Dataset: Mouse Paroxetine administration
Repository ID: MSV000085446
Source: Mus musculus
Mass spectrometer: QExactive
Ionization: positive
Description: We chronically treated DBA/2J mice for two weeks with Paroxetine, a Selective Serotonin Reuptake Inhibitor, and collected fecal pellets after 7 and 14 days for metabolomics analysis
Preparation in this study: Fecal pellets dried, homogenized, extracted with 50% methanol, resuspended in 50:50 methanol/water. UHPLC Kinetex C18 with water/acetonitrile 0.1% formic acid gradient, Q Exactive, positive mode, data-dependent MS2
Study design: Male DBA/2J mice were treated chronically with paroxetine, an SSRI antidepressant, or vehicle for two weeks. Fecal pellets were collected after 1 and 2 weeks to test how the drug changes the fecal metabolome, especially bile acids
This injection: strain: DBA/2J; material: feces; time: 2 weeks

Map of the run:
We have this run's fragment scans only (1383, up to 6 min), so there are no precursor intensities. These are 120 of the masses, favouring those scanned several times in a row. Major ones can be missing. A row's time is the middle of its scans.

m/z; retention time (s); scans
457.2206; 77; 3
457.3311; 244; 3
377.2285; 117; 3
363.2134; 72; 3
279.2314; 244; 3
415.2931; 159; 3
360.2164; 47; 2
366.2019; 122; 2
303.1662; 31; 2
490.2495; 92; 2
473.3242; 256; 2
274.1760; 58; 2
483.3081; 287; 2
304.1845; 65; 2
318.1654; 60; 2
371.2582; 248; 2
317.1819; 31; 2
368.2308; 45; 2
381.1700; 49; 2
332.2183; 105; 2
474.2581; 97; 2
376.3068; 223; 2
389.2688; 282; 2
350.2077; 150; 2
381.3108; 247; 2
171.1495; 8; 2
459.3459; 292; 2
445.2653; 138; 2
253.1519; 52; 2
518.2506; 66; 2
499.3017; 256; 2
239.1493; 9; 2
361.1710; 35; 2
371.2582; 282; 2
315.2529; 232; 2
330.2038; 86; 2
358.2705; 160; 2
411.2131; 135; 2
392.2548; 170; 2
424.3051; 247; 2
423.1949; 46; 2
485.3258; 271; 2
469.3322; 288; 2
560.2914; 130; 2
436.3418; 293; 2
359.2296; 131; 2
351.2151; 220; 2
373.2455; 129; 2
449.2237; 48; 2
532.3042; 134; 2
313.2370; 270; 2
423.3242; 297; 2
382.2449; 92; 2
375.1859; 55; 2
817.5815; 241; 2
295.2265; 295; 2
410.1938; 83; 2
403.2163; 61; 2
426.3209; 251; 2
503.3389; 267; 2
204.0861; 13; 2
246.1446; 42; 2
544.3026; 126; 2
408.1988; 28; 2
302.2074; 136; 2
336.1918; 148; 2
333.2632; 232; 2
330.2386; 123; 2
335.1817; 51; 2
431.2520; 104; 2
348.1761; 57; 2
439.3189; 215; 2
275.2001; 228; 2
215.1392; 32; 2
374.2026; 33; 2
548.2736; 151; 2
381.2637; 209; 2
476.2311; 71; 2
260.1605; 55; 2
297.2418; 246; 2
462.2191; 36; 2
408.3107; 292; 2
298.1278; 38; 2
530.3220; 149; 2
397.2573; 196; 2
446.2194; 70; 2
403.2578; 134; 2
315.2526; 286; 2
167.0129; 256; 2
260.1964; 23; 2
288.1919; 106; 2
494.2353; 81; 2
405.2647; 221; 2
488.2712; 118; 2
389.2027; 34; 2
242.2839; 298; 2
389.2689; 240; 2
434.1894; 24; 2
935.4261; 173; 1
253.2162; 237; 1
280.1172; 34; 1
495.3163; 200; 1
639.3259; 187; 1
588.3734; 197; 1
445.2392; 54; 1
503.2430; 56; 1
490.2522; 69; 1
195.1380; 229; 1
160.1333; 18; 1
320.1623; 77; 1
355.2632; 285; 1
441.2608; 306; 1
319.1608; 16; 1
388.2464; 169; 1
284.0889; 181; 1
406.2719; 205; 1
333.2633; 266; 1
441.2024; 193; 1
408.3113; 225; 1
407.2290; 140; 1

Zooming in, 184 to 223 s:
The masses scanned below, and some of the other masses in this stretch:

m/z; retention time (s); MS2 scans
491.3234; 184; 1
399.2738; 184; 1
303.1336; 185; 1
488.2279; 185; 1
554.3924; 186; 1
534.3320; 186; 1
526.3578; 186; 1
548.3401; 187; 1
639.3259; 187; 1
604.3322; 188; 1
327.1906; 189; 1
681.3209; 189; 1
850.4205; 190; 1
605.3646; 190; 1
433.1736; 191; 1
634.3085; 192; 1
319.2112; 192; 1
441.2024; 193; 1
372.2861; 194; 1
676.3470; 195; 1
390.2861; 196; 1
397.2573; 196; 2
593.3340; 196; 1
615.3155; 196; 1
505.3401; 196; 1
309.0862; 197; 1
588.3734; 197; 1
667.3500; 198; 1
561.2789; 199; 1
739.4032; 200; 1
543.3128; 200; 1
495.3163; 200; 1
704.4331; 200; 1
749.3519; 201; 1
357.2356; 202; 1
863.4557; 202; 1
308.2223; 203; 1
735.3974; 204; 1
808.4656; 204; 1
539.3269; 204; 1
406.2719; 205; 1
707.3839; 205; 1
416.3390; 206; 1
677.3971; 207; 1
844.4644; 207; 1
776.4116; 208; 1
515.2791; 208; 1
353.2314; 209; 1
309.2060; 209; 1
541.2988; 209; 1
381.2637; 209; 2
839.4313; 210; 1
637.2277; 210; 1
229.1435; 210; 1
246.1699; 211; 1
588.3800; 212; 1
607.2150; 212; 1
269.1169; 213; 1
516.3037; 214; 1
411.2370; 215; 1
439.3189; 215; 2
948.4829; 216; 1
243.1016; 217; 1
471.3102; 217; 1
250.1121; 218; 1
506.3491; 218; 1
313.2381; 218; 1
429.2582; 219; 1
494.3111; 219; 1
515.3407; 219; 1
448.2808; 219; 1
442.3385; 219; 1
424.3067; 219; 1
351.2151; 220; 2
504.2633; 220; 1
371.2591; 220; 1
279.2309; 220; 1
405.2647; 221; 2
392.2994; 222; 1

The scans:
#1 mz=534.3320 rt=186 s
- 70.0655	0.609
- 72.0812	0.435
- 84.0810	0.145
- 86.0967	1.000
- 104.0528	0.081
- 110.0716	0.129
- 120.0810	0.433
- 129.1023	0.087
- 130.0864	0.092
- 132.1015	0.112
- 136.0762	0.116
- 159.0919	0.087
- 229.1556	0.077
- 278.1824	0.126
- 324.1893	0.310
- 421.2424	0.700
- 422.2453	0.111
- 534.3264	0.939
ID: Small ions: 159.0919 C10H11N2+, 136.0762 C8H10NO+, 86.0967 C5H12N+, 84.0810 C5H10N+, 72.0812 C4H10N+, 70.0655 C4H8N+. Formula candidates: C32H44N3O4+ 0.21.

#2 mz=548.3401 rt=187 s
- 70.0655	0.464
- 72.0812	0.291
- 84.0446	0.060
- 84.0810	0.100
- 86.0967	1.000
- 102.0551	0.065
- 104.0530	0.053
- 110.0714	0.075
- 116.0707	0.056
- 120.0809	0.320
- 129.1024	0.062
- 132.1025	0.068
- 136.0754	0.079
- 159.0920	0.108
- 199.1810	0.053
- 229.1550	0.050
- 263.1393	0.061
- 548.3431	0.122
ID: C26H47N5NaO6+; most likely C26H47N5O6 as [M+Na]+. No structure assigned. Likely class: Polypeptides. This ion alone may not settle the call.
Peak assignments:
548.3431 precursor
229.1550 C11H21N2O3+
199.1810 C11H23N2O+
159.0920 C10H11N2+
136.0754 C8H10NO+
132.1025 C6H14NO2+
116.0707 C5H10NO2+
110.0714 C5H8N3+
102.0551 C4H8NO2+
86.0967 C5H12N+
84.0810 C5H10N+
84.0446 C4H6NO+
72.0812 C4H10N+
70.0655 C4H8N+

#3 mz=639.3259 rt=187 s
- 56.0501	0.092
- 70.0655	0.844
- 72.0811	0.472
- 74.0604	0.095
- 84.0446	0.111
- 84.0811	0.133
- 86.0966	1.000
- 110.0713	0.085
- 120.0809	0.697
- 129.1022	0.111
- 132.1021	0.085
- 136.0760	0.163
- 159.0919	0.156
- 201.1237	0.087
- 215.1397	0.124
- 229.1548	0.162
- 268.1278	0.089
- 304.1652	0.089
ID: Small ions: 159.0919 C10H11N2+, 136.0760 C8H10NO+, 86.0966 C5H12N+, 84.0811 C5H10N+, 84.0446 C4H6NO+, 74.0604 C3H8NO+, 72.0811 C4H10N+, 70.0655 C4H8N+, 56.0501 C3H6N+.

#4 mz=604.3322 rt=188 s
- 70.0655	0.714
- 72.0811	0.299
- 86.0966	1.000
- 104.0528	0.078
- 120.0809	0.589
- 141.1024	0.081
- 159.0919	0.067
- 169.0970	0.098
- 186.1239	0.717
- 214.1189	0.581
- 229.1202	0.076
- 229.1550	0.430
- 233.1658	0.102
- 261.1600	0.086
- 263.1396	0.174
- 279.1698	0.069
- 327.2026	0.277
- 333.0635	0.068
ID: Small ions: 159.0919 C10H11N2+, 86.0966 C5H12N+, 72.0811 C4H10N+, 70.0655 C4H8N+.

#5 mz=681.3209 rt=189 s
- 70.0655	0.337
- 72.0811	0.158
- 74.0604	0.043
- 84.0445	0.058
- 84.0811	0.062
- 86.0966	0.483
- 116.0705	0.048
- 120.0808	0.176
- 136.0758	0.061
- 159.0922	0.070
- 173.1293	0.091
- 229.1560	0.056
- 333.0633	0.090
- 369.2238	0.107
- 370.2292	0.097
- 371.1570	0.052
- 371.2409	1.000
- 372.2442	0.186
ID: Small ions: 86.0966 C5H12N+, 84.0811 C5H10N+, 84.0445 C4H6NO+, 72.0811 C4H10N+, 70.0655 C4H8N+.

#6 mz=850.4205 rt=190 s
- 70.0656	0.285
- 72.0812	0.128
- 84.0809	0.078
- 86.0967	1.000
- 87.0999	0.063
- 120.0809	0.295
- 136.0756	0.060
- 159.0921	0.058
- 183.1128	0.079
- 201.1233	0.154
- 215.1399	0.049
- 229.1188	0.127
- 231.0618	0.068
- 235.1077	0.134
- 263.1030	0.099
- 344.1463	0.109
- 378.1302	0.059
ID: Small ions: 159.0921 C10H11N2+, 86.0967 C5H12N+, 84.0809 C5H10N+, 72.0812 C4H10N+, 70.0656 C4H8N+.

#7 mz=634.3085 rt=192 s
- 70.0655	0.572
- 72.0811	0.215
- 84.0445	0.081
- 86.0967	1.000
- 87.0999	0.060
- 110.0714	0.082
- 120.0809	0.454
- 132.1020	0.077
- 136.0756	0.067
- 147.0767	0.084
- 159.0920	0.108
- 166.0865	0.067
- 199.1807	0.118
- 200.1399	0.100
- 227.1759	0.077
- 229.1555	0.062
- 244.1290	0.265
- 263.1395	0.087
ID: Small ions: 159.0920 C10H11N2+, 86.0967 C5H12N+, 84.0445 C4H6NO+, 72.0811 C4H10N+, 70.0655 C4H8N+.

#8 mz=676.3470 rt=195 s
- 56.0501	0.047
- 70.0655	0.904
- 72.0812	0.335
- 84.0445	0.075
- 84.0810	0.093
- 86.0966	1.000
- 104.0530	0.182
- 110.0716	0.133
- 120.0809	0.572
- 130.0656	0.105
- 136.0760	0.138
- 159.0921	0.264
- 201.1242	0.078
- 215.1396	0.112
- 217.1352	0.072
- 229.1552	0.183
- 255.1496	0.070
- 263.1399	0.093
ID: Small ions: 159.0921 C10H11N2+, 136.0760 C8H10NO+, 130.0656 C9H8N+, 86.0966 C5H12N+, 84.0810 C5H10N+, 84.0445 C4H6NO+, 72.0812 C4H10N+, 70.0655 C4H8N+.

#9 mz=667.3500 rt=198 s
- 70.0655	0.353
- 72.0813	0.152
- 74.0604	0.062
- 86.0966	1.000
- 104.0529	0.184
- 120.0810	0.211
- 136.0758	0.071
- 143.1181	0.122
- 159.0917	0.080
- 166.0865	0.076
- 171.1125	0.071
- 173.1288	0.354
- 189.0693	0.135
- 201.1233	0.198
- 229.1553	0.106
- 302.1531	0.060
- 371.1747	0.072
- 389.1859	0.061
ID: C31H51N6O8S+; most likely C31H50N6O8S as [M+H]+. No structure assigned.
Peak assignments:
389.1859 C16H29N4O5S+
229.1553 C11H21N2O3+
201.1233 C9H17N2O3+
173.1288 C8H17N2O2+
171.1125 C8H15N2O2+
166.0865 C9H12NO2+
159.0917 C10H11N2+
143.1181 C7H15N2O+
136.0758 C8H10NO+
104.0529 C4H10NS+
86.0966 C5H12N+
74.0604 C3H8NO+
72.0813 C4H10N+
70.0655 C4H8N+

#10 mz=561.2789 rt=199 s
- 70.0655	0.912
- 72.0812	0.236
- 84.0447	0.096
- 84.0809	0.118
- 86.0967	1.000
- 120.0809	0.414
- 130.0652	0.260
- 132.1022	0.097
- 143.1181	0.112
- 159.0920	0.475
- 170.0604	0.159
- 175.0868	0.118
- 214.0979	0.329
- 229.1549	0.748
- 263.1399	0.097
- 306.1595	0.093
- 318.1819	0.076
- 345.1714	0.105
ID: C30H37N6O5+; most likely C30H36N6O5 as [M+H]+. No structure assigned. Likely class: Polypeptides. A better scan would help confirm this.
Peak assignments:
318.1819 C17H24N3O3+
306.1595 C19H20N3O+
263.1399 C14H19N2O3+
229.1549 C11H21N2O3+
214.0979 C12H12N3O+
175.0868 C10H11N2O+
170.0604 C11H8NO+
159.0920 C10H11N2+
143.1181 C7H15N2O+
132.1022 C6H14NO2+
130.0652 C9H8N+
86.0967 C5H12N+
84.0809 C5H10N+
84.0447 C4H6NO+
72.0812 C4H10N+
70.0655 C4H8N+

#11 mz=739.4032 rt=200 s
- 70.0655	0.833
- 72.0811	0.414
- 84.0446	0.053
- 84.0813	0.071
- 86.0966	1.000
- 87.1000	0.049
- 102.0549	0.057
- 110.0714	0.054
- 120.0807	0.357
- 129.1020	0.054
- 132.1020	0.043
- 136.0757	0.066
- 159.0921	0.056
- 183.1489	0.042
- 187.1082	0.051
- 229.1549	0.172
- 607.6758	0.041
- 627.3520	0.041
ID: Best ion formula, uncertain: C36H56N6NaO9+. This ion alone may not settle the call.
Peak assignments:
229.1549 C11H21N2O3+
187.1082 C8H15N2O3+
183.1489 C10H19N2O+
159.0921 C10H11N2+
136.0757 C8H10NO+
132.1020 C6H14NO2+
110.0714 C5H8N3+
102.0549 C4H8NO2+
86.0966 C5H12N+
84.0813 C5H10N+
84.0446 C4H6NO+
72.0811 C4H10N+
70.0655 C4H8N+

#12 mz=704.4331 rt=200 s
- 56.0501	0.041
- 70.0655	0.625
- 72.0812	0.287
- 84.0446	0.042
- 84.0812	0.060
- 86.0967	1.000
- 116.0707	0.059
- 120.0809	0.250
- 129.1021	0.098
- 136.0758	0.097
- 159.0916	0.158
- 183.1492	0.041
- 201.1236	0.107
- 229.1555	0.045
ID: Small ions: 159.0916 C10H11N2+, 116.0707 C5H10NO2+, 86.0967 C5H12N+, 84.0812 C5H10N+, 72.0812 C4H10N+, 70.0655 C4H8N+.

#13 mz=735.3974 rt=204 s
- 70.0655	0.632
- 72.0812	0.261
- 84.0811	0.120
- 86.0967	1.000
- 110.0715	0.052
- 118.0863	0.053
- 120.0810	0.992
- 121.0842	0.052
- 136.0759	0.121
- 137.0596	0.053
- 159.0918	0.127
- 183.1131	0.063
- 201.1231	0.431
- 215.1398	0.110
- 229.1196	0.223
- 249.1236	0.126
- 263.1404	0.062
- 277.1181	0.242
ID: Small ions: 159.0918 C10H11N2+, 118.0863 C5H12NO2+, 86.0967 C5H12N+, 84.0811 C5H10N+, 72.0812 C4H10N+, 70.0655 C4H8N+.

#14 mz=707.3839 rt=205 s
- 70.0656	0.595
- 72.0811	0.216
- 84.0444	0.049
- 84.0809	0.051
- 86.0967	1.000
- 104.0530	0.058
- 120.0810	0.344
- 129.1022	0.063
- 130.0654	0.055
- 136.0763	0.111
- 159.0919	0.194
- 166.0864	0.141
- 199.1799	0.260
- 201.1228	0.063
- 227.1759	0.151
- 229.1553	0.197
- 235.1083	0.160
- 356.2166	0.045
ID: Small ions: 159.0919 C10H11N2+, 136.0763 C8H10NO+, 130.0654 C9H8N+, 86.0967 C5H12N+, 84.0809 C5H10N+, 72.0811 C4H10N+, 70.0656 C4H8N+.

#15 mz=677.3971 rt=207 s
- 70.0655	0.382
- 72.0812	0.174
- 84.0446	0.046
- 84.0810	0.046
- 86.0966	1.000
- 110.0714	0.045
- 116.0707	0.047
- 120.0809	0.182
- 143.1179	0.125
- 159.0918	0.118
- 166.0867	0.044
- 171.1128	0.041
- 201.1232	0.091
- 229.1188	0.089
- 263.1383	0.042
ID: Small ions: 159.0918 C10H11N2+, 86.0966 C5H12N+, 72.0812 C4H10N+, 70.0655 C4H8N+.

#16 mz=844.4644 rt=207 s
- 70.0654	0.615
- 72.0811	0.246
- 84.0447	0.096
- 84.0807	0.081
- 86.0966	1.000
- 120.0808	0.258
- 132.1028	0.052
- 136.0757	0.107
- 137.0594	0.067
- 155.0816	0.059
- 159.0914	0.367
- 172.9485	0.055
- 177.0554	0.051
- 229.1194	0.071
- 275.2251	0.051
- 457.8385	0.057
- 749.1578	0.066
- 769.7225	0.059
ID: Small ions: 159.0914 C10H11N2+, 132.1028 C6H14NO2+, 86.0966 C5H12N+, 84.0807 C5H10N+, 84.0447 C4H6NO+, 72.0811 C4H10N+, 70.0654 C4H8N+.

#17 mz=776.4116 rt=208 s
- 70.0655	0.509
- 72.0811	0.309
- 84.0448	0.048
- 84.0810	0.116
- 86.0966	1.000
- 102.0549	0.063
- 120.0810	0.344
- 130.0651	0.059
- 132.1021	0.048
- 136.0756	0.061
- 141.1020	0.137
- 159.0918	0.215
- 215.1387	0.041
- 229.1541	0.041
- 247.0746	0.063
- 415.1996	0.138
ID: Small ions: 159.0918 C10H11N2+, 130.0651 C9H8N+, 102.0549 C4H8NO2+, 86.0966 C5H12N+, 84.0810 C5H10N+, 72.0811 C4H10N+, 70.0655 C4H8N+.

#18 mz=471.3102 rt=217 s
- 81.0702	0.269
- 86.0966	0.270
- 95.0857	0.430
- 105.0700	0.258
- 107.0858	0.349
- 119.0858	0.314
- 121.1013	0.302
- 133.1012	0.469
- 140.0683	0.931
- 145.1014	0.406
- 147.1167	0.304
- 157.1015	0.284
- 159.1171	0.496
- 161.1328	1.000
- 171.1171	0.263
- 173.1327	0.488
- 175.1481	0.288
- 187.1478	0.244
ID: Small ions: 173.1327 C13H17+, 171.1171 C13H15+, 161.1328 C12H17+, 159.1171 C12H15+, 157.1015 C12H13+, 147.1167 C11H15+, 145.1014 C11H13+, 133.1012 C10H13+, 121.1013 C9H13+, 119.0858 C9H11+, 107.0858 C8H11+, 105.0700 C8H9+, 95.0857 C7H11+, 86.0966 C5H12N+, 81.0702 C6H9+.

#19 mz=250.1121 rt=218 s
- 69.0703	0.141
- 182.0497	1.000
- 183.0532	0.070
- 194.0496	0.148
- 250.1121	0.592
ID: [M+H]+ of C11H15N5S; best candidate, uncertain: N-(3-methylbut-2-enyl)-2-methylsulfanyl-7H-purin-6-amine, CSc1nc(NCC=C(C)C)c2[nH]cnc2n1.
Possible structures for C11H15N5S [M+H]+ (probability):
N-(3-methylbut-2-enyl)-2-methylsulfanyl-7H-purin-6-amine, CSc1nc(NCC=C(C)C)c2[nH]cnc2n1 (0.62)
something else (0.38)
Peak assignments:
250.1121 precursor
194.0496 C7H8N5S+ (C4H8 lost)
182.0497 C6H8N5S+ (C5H8 lost)
69.0703 C5H9+

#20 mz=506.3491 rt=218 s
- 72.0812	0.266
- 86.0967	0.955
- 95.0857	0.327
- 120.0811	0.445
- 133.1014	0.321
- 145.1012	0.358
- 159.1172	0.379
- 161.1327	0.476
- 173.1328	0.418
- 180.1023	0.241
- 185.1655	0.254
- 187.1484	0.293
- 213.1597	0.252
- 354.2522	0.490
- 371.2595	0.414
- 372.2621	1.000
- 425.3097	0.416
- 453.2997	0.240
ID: Best ion formula, uncertain: C29H48NO6+. A better scan would help confirm this.
Peak assignments:
453.2997 C29H41O4+ (2 H2O + NH3 lost)
371.2595 C24H35O3+
187.1484 C14H19+
180.1023 C10H14NO2+
173.1328 C13H17+
161.1327 C12H17+
159.1172 C12H15+
145.1012 C11H13+
133.1014 C10H13+
95.0857 C7H11+

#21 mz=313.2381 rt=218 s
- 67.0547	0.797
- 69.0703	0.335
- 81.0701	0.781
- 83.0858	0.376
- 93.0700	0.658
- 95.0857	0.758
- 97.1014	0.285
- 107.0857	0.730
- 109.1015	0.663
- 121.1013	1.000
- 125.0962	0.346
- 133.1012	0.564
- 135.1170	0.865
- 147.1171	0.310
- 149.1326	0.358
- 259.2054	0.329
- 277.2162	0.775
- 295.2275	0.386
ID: A weak lead: FA 18:1;O3, C18H34O5, [M+H-H2O]+.
Peak assignments:
295.2275 C18H31O3+ (H2O lost)
277.2162 C18H29O2+ (2 H2O lost)
259.2054 C18H27O+ (3 H2O lost)
149.1326 C11H17+
147.1171 C11H15+
135.1170 C10H15+
133.1012 C10H13+
125.0962 C8H13O+
121.1013 C9H13+
109.1015 C8H13+
107.0857 C8H11+
97.1014 C7H13+
95.0857 C7H11+
93.0700 C7H9+
83.0858 C6H11+
81.0701 C6H9+
69.0703 C5H9+
67.0547 C5H7+

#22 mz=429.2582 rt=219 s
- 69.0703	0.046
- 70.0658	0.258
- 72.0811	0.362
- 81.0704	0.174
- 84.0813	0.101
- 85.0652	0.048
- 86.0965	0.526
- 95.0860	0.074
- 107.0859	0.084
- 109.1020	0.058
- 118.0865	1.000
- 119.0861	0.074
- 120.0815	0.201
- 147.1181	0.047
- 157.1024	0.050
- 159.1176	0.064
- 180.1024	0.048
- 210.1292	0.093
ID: Small ions: 159.1176 C12H15+, 119.0861 C9H11+, 118.0865 C5H12NO2+, 109.1020 C8H13+, 107.0859 C8H11+, 95.0860 C7H11+, 86.0965 C5H12N+, 84.0813 C5H10N+, 81.0704 C6H9+, 72.0811 C4H10N+, 70.0658 C4H8N+. Formula candidates: C21H37N2O7+ 0.10.

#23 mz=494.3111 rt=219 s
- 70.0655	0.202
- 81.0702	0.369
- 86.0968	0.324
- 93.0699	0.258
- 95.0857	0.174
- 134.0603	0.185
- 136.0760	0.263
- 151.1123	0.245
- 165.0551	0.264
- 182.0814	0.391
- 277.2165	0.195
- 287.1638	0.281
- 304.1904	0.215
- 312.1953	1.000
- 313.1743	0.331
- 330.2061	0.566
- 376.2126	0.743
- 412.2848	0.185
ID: C27H44NO7+; most likely C27H43NO7 as [M+H]+. No structure assigned.
Peak assignments:
412.2848 C26H38NO3+
376.2126 C21H30NO5+
330.2061 C20H28NO3+
312.1953 C17H28O5+•
304.1904 C18H26NO3+
287.1638 C18H23O3+
277.2165 C18H29O2+
182.0814 C9H12NO3+
165.0551 C9H9O3+
151.1123 C10H15O+
136.0760 C8H10NO+
134.0603 C8H8NO+
95.0857 C7H11+
93.0699 C7H9+
86.0968 C5H12N+
81.0702 C6H9+
70.0655 C4H8N+

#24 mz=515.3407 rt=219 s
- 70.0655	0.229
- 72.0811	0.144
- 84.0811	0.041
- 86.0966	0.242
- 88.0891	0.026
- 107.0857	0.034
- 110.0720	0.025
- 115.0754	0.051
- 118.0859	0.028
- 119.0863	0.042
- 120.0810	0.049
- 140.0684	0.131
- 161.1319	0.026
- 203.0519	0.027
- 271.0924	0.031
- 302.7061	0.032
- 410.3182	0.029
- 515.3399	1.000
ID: Small ions: 161.1319 C12H17+, 119.0863 C9H11+, 118.0859 C5H12NO2+, 107.0857 C8H11+, 86.0966 C5H12N+, 84.0811 C5H10N+, 72.0811 C4H10N+, 70.0655 C4H8N+.

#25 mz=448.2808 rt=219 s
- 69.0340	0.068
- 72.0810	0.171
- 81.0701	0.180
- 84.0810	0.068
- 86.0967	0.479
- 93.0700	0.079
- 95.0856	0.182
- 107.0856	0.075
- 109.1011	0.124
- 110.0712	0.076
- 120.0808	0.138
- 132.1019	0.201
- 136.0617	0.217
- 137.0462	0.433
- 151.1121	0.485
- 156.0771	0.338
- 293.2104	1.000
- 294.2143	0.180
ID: Small ions: 110.0712 C5H8N3+, 109.1011 C8H13+, 107.0856 C8H11+, 95.0856 C7H11+, 93.0700 C7H9+, 86.0967 C5H12N+, 84.0810 C5H10N+, 81.0701 C6H9+, 72.0810 C4H10N+, 69.0340 C4H5O+.

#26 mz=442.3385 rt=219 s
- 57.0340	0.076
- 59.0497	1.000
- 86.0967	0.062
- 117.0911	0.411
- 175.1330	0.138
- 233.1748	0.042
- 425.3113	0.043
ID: [M+NH4]+ of C21H44O8, probably PPG (7), CC(O)COC(C)COC(C)COC(C)COC(C)COC(C)COC(C)CO. Likely class: Organooxygen compounds.
Possible structures for C21H44O8 [M+NH4]+ (probability):
PPG (7), CC(O)COC(C)COC(C)COC(C)COC(C)COC(C)COC(C)CO (0.86)
CC(O)COCC(C)OCC(C)OCC(C)OCC(C)OCC(C)OCC(C)O (0.03)
something else (0.11)
Peak assignments:
425.3113 C21H45O8+ (NH3 lost)
233.1748 C12H25O4+
175.1330 C9H19O3+
117.0911 C6H13O2+
59.0497 C3H7O+
57.0340 C3H5O+

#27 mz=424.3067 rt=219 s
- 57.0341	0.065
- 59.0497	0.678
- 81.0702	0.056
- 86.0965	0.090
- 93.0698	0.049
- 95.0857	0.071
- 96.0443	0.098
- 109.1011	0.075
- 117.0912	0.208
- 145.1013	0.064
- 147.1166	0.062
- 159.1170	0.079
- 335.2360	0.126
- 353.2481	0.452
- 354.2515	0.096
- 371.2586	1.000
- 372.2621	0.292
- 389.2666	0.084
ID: [M+NH4]+ of C24H38O5; probably 3-Dehydrocholic acid, CC(CCC(=O)O)C1CCC2C3C(O)CC4CC(=O)CCC4(C)C3CC(O)C12C or a near isomer. Likely class: Steroids and steroid derivatives. A better scan would help confirm this.
Possible structures for C24H38O5 [M+NH4]+ (probability):
3-Dehydrocholic acid, CC(CCC(=O)O)C1CCC2C3C(O)CC4CC(=O)CCC4(C)C3CC(O)C12C (0.32)
something else (0.68)
Peak assignments:
371.2586 C24H35O3+ (2 H2O + NH3 lost)
353.2481 C24H33O2+
335.2360 C24H31O+
159.1170 C12H15+
147.1166 C11H15+
145.1013 C11H13+
117.0912 C6H13O2+
109.1011 C8H13+
95.0857 C7H11+
93.0698 C7H9+
81.0702 C6H9+
59.0497 C3H7O+
57.0341 C3H5O+

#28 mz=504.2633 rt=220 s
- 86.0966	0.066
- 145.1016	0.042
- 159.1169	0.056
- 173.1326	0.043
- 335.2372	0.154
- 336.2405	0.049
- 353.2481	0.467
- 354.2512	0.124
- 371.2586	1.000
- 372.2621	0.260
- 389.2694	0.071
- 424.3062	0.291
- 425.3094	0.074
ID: Best ion formula, uncertain: C24H42NO8S+.

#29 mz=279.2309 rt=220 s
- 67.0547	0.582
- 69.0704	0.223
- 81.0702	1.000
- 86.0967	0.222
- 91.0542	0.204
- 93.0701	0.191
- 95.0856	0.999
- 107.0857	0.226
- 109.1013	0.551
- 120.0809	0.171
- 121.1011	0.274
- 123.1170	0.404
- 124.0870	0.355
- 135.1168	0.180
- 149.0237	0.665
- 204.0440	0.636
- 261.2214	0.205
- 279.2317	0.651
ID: Precursor loses H2O to 261.2214. Small ions: 135.1168 C10H15+, 123.1170 C9H15+, 121.1011 C9H13+, 109.1013 C8H13+, 107.0857 C8H11+, 95.0856 C7H11+, 93.0701 C7H9+, 91.0542 C7H7+, 86.0967 C5H12N+, 81.0702 C6H9+, 69.0704 C5H9+, 67.0547 C5H7+.

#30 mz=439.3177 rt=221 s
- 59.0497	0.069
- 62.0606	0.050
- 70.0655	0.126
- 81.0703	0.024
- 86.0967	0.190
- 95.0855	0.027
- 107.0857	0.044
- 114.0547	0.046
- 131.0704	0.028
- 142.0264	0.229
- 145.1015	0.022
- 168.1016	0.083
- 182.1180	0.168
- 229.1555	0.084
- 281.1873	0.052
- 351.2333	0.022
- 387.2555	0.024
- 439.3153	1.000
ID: Small ions: 145.1015 C11H13+, 114.0547 C5H8NO2+, 107.0857 C8H11+, 95.0855 C7H11+, 86.0967 C5H12N+, 81.0703 C6H9+, 70.0655 C4H8N+, 62.0606 C2H8NO+, 59.0497 C3H7O+.

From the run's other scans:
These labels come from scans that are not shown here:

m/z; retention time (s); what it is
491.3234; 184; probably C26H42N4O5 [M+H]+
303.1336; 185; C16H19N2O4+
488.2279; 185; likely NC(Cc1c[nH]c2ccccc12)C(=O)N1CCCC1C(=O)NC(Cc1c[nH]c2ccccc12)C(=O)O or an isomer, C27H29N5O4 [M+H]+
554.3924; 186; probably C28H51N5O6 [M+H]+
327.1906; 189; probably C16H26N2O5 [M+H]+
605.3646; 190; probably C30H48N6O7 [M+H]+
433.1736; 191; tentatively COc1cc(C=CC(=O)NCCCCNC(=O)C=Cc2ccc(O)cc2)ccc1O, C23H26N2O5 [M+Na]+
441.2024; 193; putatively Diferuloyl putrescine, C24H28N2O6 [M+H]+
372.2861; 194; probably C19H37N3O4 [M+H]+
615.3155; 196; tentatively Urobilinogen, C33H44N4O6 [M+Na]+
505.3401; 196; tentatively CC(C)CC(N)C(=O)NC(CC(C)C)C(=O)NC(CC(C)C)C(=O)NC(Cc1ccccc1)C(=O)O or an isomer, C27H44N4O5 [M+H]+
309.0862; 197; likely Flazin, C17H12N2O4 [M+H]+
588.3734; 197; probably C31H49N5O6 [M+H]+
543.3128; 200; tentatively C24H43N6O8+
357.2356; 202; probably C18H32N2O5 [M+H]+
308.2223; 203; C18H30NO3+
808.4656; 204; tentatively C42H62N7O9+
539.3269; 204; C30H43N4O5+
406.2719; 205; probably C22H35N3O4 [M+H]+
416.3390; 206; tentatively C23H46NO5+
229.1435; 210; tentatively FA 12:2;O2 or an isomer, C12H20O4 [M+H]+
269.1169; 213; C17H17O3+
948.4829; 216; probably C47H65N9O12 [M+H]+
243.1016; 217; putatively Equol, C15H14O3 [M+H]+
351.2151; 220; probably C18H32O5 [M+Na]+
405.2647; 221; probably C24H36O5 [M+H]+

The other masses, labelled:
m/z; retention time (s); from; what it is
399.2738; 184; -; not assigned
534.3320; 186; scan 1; not assigned
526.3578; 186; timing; probably [M+H]+ of the molecule that gives 548.3401 (C26H47N5O6)
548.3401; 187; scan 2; probably C26H47N5O6 [M+Na]+
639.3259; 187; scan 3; not assigned
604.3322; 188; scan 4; not assigned
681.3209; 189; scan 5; not assigned
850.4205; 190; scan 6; not assigned
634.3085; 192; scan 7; not assigned
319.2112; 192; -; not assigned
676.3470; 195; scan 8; not assigned
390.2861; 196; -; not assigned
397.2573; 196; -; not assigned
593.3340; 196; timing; probably [M+H]+ of the molecule that gives 615.3155 (tentatively Urobilinogen)
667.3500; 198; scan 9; probably C31H50N6O8S [M+H]+
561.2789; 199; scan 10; probably C30H36N6O5 [M+H]+
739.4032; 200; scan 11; tentatively C36H56N6NaO9+
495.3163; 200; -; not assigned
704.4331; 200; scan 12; not assigned
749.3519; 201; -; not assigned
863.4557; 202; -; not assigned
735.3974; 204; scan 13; not assigned
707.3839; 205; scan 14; not assigned
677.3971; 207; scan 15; not assigned
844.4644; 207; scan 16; not assigned
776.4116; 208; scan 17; not assigned
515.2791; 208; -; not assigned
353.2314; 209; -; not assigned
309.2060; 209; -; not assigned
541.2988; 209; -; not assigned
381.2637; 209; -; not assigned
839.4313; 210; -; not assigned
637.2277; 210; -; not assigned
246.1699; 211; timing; probably [M+NH4]+ of the molecule that gives 229.1435 (tentatively FA 12:2;O2 or an isomer)
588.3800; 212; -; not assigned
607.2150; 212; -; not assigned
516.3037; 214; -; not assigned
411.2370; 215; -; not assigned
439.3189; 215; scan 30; not assigned
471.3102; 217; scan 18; not assigned
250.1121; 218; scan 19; tentatively N-(3-methylbut-2-enyl)-2-methylsulfanyl-7H-purin-6-amine, C11H15N5S [M+H]+
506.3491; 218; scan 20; tentatively C29H48NO6+
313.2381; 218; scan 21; tentatively FA 18:1;O3, C18H34O5 [M+H-H2O]+
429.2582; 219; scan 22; not assigned
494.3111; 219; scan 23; probably C27H43NO7 [M+H]+
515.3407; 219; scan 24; not assigned
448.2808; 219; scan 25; not assigned
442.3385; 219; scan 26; likely PPG (7), C21H44O8 [M+NH4]+, usually a lab contaminant
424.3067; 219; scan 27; likely 3-Dehydrocholic acid or an isomer, C24H38O5 [M+NH4]+
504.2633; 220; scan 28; tentatively C24H42NO8S+
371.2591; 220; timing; probably [M+H-2H2O]+ of the molecule that gives 424.3067 (likely 3-Dehydrocholic acid or an isomer)
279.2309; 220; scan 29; not assigned
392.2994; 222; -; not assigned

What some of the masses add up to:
- At 187 s, 2 masses probably come from one molecule, C26H47N5O6: 548.3401 [M+Na]+ and 526.3578 [M+H]+.
- At 196 s, 2 masses probably come from one molecule, tentatively Urobilinogen (C33H44N4O6): 615.3155 [M+Na]+ and 593.3340 [M+H]+.
- At 210 s, 2 masses probably come from one molecule, tentatively FA 12:2;O2 or an isomer (C12H20O4): 229.1435 [M+H]+ and 246.1699 [M+NH4]+.
- At 219 s, 2 masses probably come from one molecule, likely 3-Dehydrocholic acid or an isomer (C24H38O5): 424.3067 [M+NH4]+ and 371.2591 [M+H-2H2O]+.